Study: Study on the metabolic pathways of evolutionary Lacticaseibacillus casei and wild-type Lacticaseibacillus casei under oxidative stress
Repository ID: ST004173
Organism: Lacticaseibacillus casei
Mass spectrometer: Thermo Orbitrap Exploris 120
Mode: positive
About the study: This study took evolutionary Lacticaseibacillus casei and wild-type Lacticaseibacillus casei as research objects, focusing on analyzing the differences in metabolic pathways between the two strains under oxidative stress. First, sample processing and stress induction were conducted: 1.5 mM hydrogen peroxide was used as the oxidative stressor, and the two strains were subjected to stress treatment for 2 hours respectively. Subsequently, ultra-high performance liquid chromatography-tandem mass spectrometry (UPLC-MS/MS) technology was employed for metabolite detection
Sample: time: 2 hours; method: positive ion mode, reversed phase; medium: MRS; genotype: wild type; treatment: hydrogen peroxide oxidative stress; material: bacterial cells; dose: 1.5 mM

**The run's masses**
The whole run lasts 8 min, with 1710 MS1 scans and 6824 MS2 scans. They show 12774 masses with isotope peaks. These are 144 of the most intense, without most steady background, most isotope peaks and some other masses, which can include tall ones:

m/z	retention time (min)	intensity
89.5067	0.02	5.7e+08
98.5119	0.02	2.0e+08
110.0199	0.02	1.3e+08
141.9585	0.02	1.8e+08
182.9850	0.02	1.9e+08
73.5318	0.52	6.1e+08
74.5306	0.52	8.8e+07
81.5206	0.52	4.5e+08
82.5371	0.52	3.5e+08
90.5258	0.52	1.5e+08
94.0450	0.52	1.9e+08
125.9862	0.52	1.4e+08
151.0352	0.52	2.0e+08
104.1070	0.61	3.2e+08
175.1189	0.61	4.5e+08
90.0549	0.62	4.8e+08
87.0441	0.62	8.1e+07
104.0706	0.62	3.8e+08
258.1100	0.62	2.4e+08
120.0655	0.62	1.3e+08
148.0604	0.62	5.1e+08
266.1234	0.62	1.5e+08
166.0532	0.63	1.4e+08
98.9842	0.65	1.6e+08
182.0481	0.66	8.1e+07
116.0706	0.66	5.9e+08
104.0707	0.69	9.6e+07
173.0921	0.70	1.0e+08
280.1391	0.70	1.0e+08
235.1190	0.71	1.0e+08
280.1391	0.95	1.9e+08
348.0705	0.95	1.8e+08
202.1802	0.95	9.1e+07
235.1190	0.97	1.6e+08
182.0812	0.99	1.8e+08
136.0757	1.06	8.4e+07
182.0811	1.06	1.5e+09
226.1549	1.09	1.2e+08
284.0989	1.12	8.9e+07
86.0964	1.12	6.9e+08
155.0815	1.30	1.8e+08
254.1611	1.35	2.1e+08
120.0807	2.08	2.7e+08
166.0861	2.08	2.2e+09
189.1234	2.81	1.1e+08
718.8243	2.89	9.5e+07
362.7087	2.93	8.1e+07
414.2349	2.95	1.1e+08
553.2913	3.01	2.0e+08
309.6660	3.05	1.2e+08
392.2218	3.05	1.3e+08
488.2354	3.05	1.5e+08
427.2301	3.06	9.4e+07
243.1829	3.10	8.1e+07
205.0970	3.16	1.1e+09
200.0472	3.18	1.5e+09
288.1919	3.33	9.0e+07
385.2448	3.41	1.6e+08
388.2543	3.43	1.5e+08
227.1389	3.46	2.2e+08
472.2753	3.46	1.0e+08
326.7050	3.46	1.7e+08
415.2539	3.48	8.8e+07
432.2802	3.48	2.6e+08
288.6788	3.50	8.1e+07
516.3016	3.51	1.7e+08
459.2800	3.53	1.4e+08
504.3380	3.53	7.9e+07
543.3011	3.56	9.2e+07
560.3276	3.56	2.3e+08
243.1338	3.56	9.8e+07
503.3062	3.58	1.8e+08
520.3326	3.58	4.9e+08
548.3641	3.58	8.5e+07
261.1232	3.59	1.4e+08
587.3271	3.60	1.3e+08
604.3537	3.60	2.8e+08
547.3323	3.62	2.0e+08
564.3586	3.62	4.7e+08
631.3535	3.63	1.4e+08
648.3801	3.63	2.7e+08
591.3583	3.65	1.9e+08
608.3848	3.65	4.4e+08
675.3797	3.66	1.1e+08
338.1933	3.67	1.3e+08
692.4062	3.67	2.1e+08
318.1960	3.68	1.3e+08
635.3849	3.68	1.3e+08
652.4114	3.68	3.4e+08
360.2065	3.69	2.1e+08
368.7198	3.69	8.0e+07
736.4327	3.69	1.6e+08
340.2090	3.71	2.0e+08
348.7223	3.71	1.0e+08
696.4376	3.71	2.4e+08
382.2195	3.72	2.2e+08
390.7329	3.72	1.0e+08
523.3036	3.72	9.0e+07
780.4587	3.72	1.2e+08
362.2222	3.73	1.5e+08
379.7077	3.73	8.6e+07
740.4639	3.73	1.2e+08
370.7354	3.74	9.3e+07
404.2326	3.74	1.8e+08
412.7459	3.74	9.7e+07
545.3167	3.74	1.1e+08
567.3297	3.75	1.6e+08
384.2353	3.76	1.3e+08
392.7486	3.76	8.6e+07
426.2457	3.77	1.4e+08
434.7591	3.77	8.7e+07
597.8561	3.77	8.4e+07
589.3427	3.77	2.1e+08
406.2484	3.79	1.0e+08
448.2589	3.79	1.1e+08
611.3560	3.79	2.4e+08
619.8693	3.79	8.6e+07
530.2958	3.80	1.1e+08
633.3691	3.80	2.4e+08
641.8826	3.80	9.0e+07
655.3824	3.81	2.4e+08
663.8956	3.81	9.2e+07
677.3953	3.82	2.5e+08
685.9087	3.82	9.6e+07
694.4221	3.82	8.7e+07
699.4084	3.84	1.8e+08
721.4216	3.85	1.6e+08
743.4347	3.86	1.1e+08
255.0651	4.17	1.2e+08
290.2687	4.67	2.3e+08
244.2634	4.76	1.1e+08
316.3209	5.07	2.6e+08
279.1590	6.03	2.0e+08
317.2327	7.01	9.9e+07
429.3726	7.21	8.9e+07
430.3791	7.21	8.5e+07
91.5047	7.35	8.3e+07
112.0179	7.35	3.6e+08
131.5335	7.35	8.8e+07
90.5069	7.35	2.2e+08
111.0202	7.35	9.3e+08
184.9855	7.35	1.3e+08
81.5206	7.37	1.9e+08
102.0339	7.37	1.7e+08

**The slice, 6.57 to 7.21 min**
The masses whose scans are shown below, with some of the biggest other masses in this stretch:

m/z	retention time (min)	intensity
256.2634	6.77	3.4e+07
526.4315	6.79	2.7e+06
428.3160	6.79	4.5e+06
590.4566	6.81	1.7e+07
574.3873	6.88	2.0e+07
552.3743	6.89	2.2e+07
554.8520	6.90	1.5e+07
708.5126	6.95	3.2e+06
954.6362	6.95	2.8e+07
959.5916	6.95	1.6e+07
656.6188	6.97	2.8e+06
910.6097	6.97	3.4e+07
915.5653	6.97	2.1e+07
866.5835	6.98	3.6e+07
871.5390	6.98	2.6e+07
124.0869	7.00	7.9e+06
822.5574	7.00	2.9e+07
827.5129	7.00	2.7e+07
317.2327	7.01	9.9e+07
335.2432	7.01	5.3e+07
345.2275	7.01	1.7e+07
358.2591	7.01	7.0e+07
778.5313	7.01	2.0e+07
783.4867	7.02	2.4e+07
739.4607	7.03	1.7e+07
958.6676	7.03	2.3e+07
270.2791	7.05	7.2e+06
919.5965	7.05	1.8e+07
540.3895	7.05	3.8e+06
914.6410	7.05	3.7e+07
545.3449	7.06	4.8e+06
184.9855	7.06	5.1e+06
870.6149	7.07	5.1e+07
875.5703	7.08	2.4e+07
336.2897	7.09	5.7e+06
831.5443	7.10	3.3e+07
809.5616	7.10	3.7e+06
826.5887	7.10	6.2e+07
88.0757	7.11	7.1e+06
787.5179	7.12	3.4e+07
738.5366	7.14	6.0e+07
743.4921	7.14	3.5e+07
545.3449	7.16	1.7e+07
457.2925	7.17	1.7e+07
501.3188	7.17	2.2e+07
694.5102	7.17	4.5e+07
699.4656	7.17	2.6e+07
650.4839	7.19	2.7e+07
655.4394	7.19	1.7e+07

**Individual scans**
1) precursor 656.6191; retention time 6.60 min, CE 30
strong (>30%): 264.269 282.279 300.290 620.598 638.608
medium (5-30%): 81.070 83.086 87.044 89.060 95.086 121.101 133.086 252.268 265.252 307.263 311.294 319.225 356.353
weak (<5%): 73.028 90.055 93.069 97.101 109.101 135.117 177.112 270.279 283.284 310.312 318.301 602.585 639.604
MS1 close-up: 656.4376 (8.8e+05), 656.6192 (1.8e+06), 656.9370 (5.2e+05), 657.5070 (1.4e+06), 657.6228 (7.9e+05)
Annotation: Tentatively the lipid Cer 40:0;O4 (C40H81NO5, [M+H]+).
Peak formulas, by exact mass: 81.070 C6H9+ | 83.086 C6H11+ | 87.044 C4H7O2+ | 95.086 C7H11+ | 109.101 C8H13+ | 121.101 C9H13+ | 252.268 C17H34N+ | 264.269 C18H34N+ | 265.252 C18H33O+ | 270.279 C17H36NO+ | 282.279 C18H36NO+ | 300.290 C18H38NO2+ | 307.263 C20H35O2+ | 311.294 C20H39O2+ | 356.353 C22H46NO2+ | 620.598 C40H78NO3+ | 638.608 C40H80NO4+

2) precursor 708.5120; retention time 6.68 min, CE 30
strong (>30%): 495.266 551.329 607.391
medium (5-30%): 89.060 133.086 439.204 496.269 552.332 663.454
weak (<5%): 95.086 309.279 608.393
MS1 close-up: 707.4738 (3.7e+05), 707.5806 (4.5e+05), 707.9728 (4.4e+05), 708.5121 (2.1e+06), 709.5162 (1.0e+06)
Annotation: Low-mass fragments fit 133.086 C6H13O3+, 89.060 C4H9O2+. Candidate ion formulas, none certain: C44H71NO4P+, score 0.12. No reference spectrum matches.

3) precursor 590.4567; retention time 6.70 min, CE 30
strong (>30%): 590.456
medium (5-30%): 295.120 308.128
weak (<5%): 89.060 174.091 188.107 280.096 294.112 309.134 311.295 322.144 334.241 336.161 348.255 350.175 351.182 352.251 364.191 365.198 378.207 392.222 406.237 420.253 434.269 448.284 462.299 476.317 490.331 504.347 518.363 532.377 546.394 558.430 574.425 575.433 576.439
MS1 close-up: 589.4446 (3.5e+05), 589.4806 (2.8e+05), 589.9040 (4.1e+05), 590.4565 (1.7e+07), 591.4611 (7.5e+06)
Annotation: Level 4: C39H60NO3+.
Peak formulas, by exact mass: 174.091 C11H12NO+ | 188.107 C12H14NO+ | 280.096 C17H14NO3+ | 294.112 C18H16NO3+ | 295.120 C18H17NO3+• | 308.128 C19H18NO3+ | 311.295 C20H39O2+ | 322.144 C20H20NO3+ | 350.175 C22H24NO3+ | 364.191 C23H26NO3+ | 378.207 C24H28NO3+ | 392.222 C25H30NO3+ | 406.237 C26H32NO3+ | 420.253 C27H34NO3+ | 434.269 C28H36NO3+ | 448.284 C29H38NO3+ | 462.299 C30H40NO3+ | 476.317 C31H42NO3+ | 490.331 C32H44NO3+ | 504.347 C33H46NO3+ | 518.363 C34H48NO3+ | 532.377 C35H50NO3+ | 546.394 C36H52NO3+ | 558.430 C38H56NO2+ | 574.425 C38H56NO3+ | 575.433 C38H57NO3+• | 590.456 C39H60NO3+ precursor

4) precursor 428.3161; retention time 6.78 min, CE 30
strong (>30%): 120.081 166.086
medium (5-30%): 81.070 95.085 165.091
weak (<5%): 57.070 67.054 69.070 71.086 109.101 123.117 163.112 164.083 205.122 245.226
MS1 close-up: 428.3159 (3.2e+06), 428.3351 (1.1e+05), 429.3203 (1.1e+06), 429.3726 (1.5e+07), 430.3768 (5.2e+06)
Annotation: Likely formula C27H41NO3 ([M+H]+, ion C27H42NO3+). Class: Carboxylic acids and derivatives.
Peak formulas, by exact mass: 81.070 C6H9+ | 95.085 C7H11+ | 109.101 C8H13+ | 120.081 C8H10N+ | 165.091 C10H13O2+ | 166.086 C9H12NO2+

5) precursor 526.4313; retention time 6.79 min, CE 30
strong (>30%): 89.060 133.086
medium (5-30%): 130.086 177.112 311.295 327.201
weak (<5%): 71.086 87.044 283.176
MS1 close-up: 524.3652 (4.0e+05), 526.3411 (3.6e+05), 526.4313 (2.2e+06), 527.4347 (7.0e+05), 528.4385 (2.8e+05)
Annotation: Likely formula C27H56O8 ([M+NH4]+, ion C27H60NO8+). Class: Organooxygen compounds.
Structure candidates for C27H56O8 [M+NH4]+, most likely first: CCCCCCCCCCCCCOCCOCCOCCOCCOCCOCCOCCO (19%) | CCCCCCCCCCCC(C)OCCOCCOCCOCCOCCOCCOCCO (in silico) (10%) | not listed (71%)
Peak formulas, by exact mass: 71.086 C5H11+ | 327.201 C14H31O8+

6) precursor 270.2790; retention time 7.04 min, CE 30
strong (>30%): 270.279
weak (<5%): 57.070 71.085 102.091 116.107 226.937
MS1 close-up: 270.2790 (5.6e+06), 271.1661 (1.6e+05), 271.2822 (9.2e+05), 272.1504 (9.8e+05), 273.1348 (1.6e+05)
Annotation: Likely formula C17H35NO ([M+H]+, ion C17H36NO+).
Peak formulas, by exact mass: 57.070 C4H9+ | 71.085 C5H11+ | 102.091 C5H12NO+ | 116.107 C6H14NO+ | 270.279 C17H36NO+ precursor

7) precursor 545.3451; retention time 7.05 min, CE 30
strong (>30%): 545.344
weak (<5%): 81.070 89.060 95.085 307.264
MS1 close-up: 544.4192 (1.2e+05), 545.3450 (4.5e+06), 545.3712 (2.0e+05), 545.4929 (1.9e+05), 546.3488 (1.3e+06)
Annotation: [M+Na]+ of C30H50O7; best candidate, uncertain: CC(C)C1=CC2=CCC3C(C)(C(=O)OCCOCCOCCOCCOCCO)CCCC3(C)C2CC1. This ion alone may not settle the call.
Peak formulas, by exact mass: 81.070 C6H9+ | 95.085 C7H11+ | 307.264 C20H35O2+ | 545.344 C30H50NaO7+ precursor

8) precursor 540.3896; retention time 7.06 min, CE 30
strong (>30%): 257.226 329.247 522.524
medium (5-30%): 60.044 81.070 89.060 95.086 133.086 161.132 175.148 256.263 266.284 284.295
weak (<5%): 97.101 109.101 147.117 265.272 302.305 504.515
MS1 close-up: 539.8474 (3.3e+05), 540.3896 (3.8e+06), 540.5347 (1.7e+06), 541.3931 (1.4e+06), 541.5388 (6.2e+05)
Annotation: Appears at about the same time as scan 7, and the two masses fit one molecule, C30H50O7, as [M+Na]+ there and [M+NH4]+ here. The ion is then C30H54NO7+.
Peak formulas, by exact mass: 81.070 C6H9+ | 95.086 C7H11+ | 109.101 C8H13+ | 147.117 C11H15+ | 161.132 C12H17+ | 175.148 C13H19+ | 256.263 C16H34NO+ | 257.226 C19H29+ | 266.284 C18H36N+ | 284.295 C18H38NO+ | 302.305 C18H40NO2+

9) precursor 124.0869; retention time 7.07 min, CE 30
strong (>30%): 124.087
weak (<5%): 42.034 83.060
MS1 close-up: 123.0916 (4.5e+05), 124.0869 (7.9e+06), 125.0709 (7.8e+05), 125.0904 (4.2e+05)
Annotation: Composition C6H10N3+; not identified further.
Peak formulas, by exact mass: 42.034 C2H4N+ | 83.060 C4H7N2+ | 124.087 C6H10N3+ precursor

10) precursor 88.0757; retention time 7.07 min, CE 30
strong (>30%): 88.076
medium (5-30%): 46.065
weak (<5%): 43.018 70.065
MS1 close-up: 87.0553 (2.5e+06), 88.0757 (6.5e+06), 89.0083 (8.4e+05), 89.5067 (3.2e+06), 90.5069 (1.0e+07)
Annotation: Likely formula C4H9NO ([M+H]+, ion C4H10NO+).
Structure candidates for C4H9NO [M+H]+, most likely first: Dimethylacetamide, CC(=O)N(C)C (37%) | N-ethylacetamide, CCNC(C)=O (11%) | not listed (52%)
Peak formulas, by exact mass: 43.018 C2H3O+ | 46.065 C2H8N+ | 70.065 C4H8N+ | 88.076 C4H10NO+ precursor

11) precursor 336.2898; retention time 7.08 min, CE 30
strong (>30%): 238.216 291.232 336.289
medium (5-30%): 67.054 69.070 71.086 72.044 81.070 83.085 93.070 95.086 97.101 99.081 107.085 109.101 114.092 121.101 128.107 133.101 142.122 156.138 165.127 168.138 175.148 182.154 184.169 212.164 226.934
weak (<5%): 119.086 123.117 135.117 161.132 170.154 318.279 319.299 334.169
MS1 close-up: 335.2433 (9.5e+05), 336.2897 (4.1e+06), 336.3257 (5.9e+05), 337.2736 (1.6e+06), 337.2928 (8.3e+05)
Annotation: Likely formula C21H37NO2 ([M+H]+, ion C21H38NO2+).
Peak formulas, by exact mass: 67.054 C5H7+ | 69.070 C5H9+ | 71.086 C5H11+ | 72.044 C3H6NO+ | 81.070 C6H9+ | 83.085 C6H11+ | 93.070 C7H9+ | 95.086 C7H11+ | 97.101 C7H13+ | 99.081 C6H11O+ | 107.085 C8H11+ | 109.101 C8H13+ | 114.092 C6H12NO+ | 119.086 C9H11+ | 121.101 C9H13+ | 123.117 C9H15+ | 128.107 C7H14NO+ | 133.101 C10H13+ | 135.117 C10H15+ | 142.122 C8H16NO+ | 156.138 C9H18NO+ | 161.132 C12H17+ | 165.127 C11H17O+ | 168.138 C10H18NO+ | 170.154 C10H20NO+ | 175.148 C13H19+ | 182.154 C11H20NO+ | 184.169 C11H22NO+ | 212.164 C12H22NO2+ | 238.216 C15H28NO+ | 291.232 C19H31O2+ | 318.279 C21H36NO+ | 336.289 C21H38NO2+ precursor

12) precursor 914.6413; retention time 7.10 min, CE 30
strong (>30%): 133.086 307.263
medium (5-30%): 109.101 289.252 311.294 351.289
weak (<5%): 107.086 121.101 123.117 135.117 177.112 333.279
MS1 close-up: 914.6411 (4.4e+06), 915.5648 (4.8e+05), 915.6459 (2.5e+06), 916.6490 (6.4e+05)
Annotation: Low-mass fragments fit 133.086 C6H13O3+, 109.101 C8H13+. Possible markers: 133.086 (polyethylene glycol unit). No confident formula. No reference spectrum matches.

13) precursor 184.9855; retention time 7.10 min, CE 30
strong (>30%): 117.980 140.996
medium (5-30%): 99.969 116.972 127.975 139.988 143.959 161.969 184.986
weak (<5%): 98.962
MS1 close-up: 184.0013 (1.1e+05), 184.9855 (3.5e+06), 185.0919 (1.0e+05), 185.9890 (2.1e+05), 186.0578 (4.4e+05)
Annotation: Reads as inorganic or metal-containing ion.

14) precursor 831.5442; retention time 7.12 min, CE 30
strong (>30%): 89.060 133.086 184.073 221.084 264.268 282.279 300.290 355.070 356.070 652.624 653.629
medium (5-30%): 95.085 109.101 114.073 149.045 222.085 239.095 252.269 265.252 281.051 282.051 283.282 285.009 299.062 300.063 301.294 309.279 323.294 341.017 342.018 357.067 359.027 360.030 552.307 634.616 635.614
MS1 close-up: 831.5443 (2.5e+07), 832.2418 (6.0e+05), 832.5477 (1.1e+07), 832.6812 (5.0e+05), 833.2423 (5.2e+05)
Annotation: Low-mass fragments fit 149.045 C5H9O5+, 133.086 C6H13O3+, 109.101 C8H13+, 95.085 C7H11+, 89.060 C4H9O2+. Possible markers: 133.086 (polyethylene glycol unit), 89.060 (polyethylene glycol unit). No confident formula. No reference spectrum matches.

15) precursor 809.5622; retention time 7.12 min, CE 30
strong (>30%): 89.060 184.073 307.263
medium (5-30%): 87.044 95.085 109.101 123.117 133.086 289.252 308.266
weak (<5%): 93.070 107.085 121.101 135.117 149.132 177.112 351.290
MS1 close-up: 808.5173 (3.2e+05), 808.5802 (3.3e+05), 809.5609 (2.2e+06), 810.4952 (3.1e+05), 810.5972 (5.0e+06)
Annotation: Low-mass fragments fit 133.086 C6H13O3+, 123.117 C9H15+, 109.101 C8H13+, 95.085 C7H11+, 89.060 C4H9O2+, 87.044 C4H7O2+. Possible markers: 133.086 (polyethylene glycol unit), 89.060 (polyethylene glycol unit). No confident formula. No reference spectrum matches.

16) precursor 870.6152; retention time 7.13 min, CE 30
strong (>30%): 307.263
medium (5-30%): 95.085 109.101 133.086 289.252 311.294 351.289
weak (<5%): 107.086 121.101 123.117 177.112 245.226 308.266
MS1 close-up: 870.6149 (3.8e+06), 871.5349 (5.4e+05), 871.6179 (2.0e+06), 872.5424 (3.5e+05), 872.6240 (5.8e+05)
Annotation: Low-mass fragments fit 133.086 C6H13O3+, 109.101 C8H13+, 95.085 C7H11+. Possible markers: 133.086 (polyethylene glycol unit). No confident formula. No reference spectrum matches.

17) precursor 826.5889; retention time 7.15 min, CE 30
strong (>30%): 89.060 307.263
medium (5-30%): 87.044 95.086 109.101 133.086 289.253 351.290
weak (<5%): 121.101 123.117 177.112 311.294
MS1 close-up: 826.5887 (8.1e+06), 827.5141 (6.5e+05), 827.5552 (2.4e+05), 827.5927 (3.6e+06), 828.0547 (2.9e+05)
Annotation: Likely formula C42H80O14 ([M+NH4]+, ion C42H84NO14+).
Structure candidates for C42H80O14 [M+NH4]+, most likely first: CCCCCC=CCC=CCCCCCCCC(=O)OCCOCCOCCOCCOCCOCCOCCOCCOCCOCCOCCOCCO (in silico) (18%) | not listed (82%)
Peak formulas, by exact mass: 87.044 C4H7O2+ | 89.060 C4H9O2+ | 95.086 C7H11+ | 109.101 C8H13+ | 123.117 C9H15+ | 133.086 C6H13O3+ | 177.112 C8H17O4+ | 289.253 C20H33O+ | 307.263 C20H35O2+ | 311.294 C20H39O2+ | 351.290 C22H39O3+

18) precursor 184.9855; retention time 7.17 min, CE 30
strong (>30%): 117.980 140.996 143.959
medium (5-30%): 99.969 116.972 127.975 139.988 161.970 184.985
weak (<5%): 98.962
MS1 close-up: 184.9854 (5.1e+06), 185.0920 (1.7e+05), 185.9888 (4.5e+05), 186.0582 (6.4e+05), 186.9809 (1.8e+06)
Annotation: Reads as inorganic or metal-containing ion.

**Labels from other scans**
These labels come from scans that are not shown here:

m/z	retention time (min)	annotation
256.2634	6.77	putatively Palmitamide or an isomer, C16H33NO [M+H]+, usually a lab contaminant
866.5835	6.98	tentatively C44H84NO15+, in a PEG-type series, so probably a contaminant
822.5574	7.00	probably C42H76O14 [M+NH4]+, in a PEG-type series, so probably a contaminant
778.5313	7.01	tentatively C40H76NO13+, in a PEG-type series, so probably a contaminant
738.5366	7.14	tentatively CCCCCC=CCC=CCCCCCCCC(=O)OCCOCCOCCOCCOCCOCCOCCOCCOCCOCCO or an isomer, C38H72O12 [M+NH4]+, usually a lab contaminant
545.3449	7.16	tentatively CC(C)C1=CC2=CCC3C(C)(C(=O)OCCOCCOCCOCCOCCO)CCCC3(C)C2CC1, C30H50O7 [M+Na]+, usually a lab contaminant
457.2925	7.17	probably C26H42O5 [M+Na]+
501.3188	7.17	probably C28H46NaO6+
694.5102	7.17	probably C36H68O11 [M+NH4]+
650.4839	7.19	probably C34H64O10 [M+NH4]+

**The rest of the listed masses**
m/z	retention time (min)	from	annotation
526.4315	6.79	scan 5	probably C27H56O8 [M+NH4]+
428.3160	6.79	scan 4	probably C27H41NO3 [M+H]+
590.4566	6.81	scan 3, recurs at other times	C39H60NO3+ (perhaps background, or a peak's tail)
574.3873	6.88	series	probably a PEG-type polymer or detergent, in a series with steps of C2H4O
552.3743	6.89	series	probably a PEG-type polymer or detergent, in a series with steps of C2H4O
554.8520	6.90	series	probably a PEG-type polymer or detergent, in a series with steps of C2H4O
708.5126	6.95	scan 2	unlabelled
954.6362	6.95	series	probably a PEG-type polymer or detergent, in a series with steps of C2H4O
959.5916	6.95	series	probably a PEG-type polymer or detergent, in a series with steps of C2H4O
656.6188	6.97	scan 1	tentatively Cer 40:0;O4, C40H81NO5 [M+H]+
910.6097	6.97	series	probably a PEG-type polymer or detergent, in a series with steps of C2H4O
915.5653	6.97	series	probably a PEG-type polymer or detergent, in a series with steps of C2H4O
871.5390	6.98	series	probably a PEG-type polymer or detergent, in a series with steps of C2H4O
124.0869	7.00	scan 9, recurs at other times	C6H10N3+ (perhaps background, or a peak's tail)
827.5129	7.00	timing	probably [M+Na]+ of the molecule that gives 822.5574 (C42H76O14), in a PEG-type series, so probably a contaminant
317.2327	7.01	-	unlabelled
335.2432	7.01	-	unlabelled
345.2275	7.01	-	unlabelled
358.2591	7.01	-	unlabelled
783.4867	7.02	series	probably a PEG-type polymer or detergent, in a series with steps of C2H4O
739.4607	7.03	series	probably a PEG-type polymer or detergent, in a series with steps of C2H4O
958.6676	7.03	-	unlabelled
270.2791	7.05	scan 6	probably C17H35NO [M+H]+
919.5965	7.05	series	probably a PEG-type polymer or detergent, in a series with steps of C2H4O
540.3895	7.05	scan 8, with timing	probably [M+NH4]+ of the molecule that gives 545.3449 (C30H50O7), usually a lab contaminant
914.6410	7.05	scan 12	unlabelled
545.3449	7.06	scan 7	tentatively CC(C)C1=CC2=CCC3C(C)(C(=O)OCCOCCOCCOCCOCCO)CCCC3(C)C2CC1, C30H50O7 [M+Na]+, usually a lab contaminant
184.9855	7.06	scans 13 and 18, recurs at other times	probably an inorganic or metal-containing ion (perhaps background, or a peak's tail)
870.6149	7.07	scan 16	unlabelled
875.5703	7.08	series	probably a PEG-type polymer or detergent, in a series with steps of C2H4O
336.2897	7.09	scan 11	probably C21H37NO2 [M+H]+
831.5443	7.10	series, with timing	probably [M+Na]+ of the molecule that gives 826.5887 (C42H80O14)
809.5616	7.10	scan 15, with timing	probably [M+H]+ of the molecule that gives 826.5887 (C42H80O14)
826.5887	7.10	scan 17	probably C42H80O14 [M+NH4]+
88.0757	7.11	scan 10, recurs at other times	probably C4H9NO [M+H]+ (perhaps background, or a peak's tail)
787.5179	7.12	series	probably a PEG-type polymer or detergent, in a series with steps of C2H4O
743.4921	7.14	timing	probably [M+Na]+ of the molecule that gives 738.5366 (C38H72O12), usually a lab contaminant
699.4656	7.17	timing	probably [M+Na]+ of the molecule that gives 694.5102 (C36H68O11)
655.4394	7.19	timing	probably [M+Na]+ of the molecule that gives 650.4839 (C34H64O10)

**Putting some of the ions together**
- At 7.00 min, 2 masses probably come from one molecule, C42H76O14, in a PEG-type series, so probably a contaminant: 822.5574 [M+NH4]+ and 827.5129 [M+Na]+.
- At 7.06 min, 2 masses probably come from one molecule, tentatively CC(C)C1=CC2=CCC3C(C)(C(=O)OCCOCCOCCOCCOCCO)CCCC3(C)C2CC1 (C30H50O7), usually a lab contaminant: 545.3449 [M+Na]+ and 540.3895 [M+NH4]+.
- At 7.10 min, 3 masses probably come from one molecule, C42H80O14: 826.5887 [M+NH4]+, 809.5616 [M+H]+ and 831.5443 [M+Na]+.
- At 7.14 min, 2 masses probably come from one molecule, tentatively CCCCCC=CCC=CCCCCCCCC(=O)OCCOCCOCCOCCOCCOCCOCCOCCOCCOCCO or an isomer (C38H72O12), usually a lab contaminant: 738.5366 [M+NH4]+ and 743.4921 [M+Na]+.
- At 7.17 min, 2 masses probably come from one molecule, C36H68O11: 694.5102 [M+NH4]+ and 699.4656 [M+Na]+.
- At 7.19 min, 2 masses probably come from one molecule, C34H64O10: 650.4839 [M+NH4]+ and 655.4394 [M+Na]+.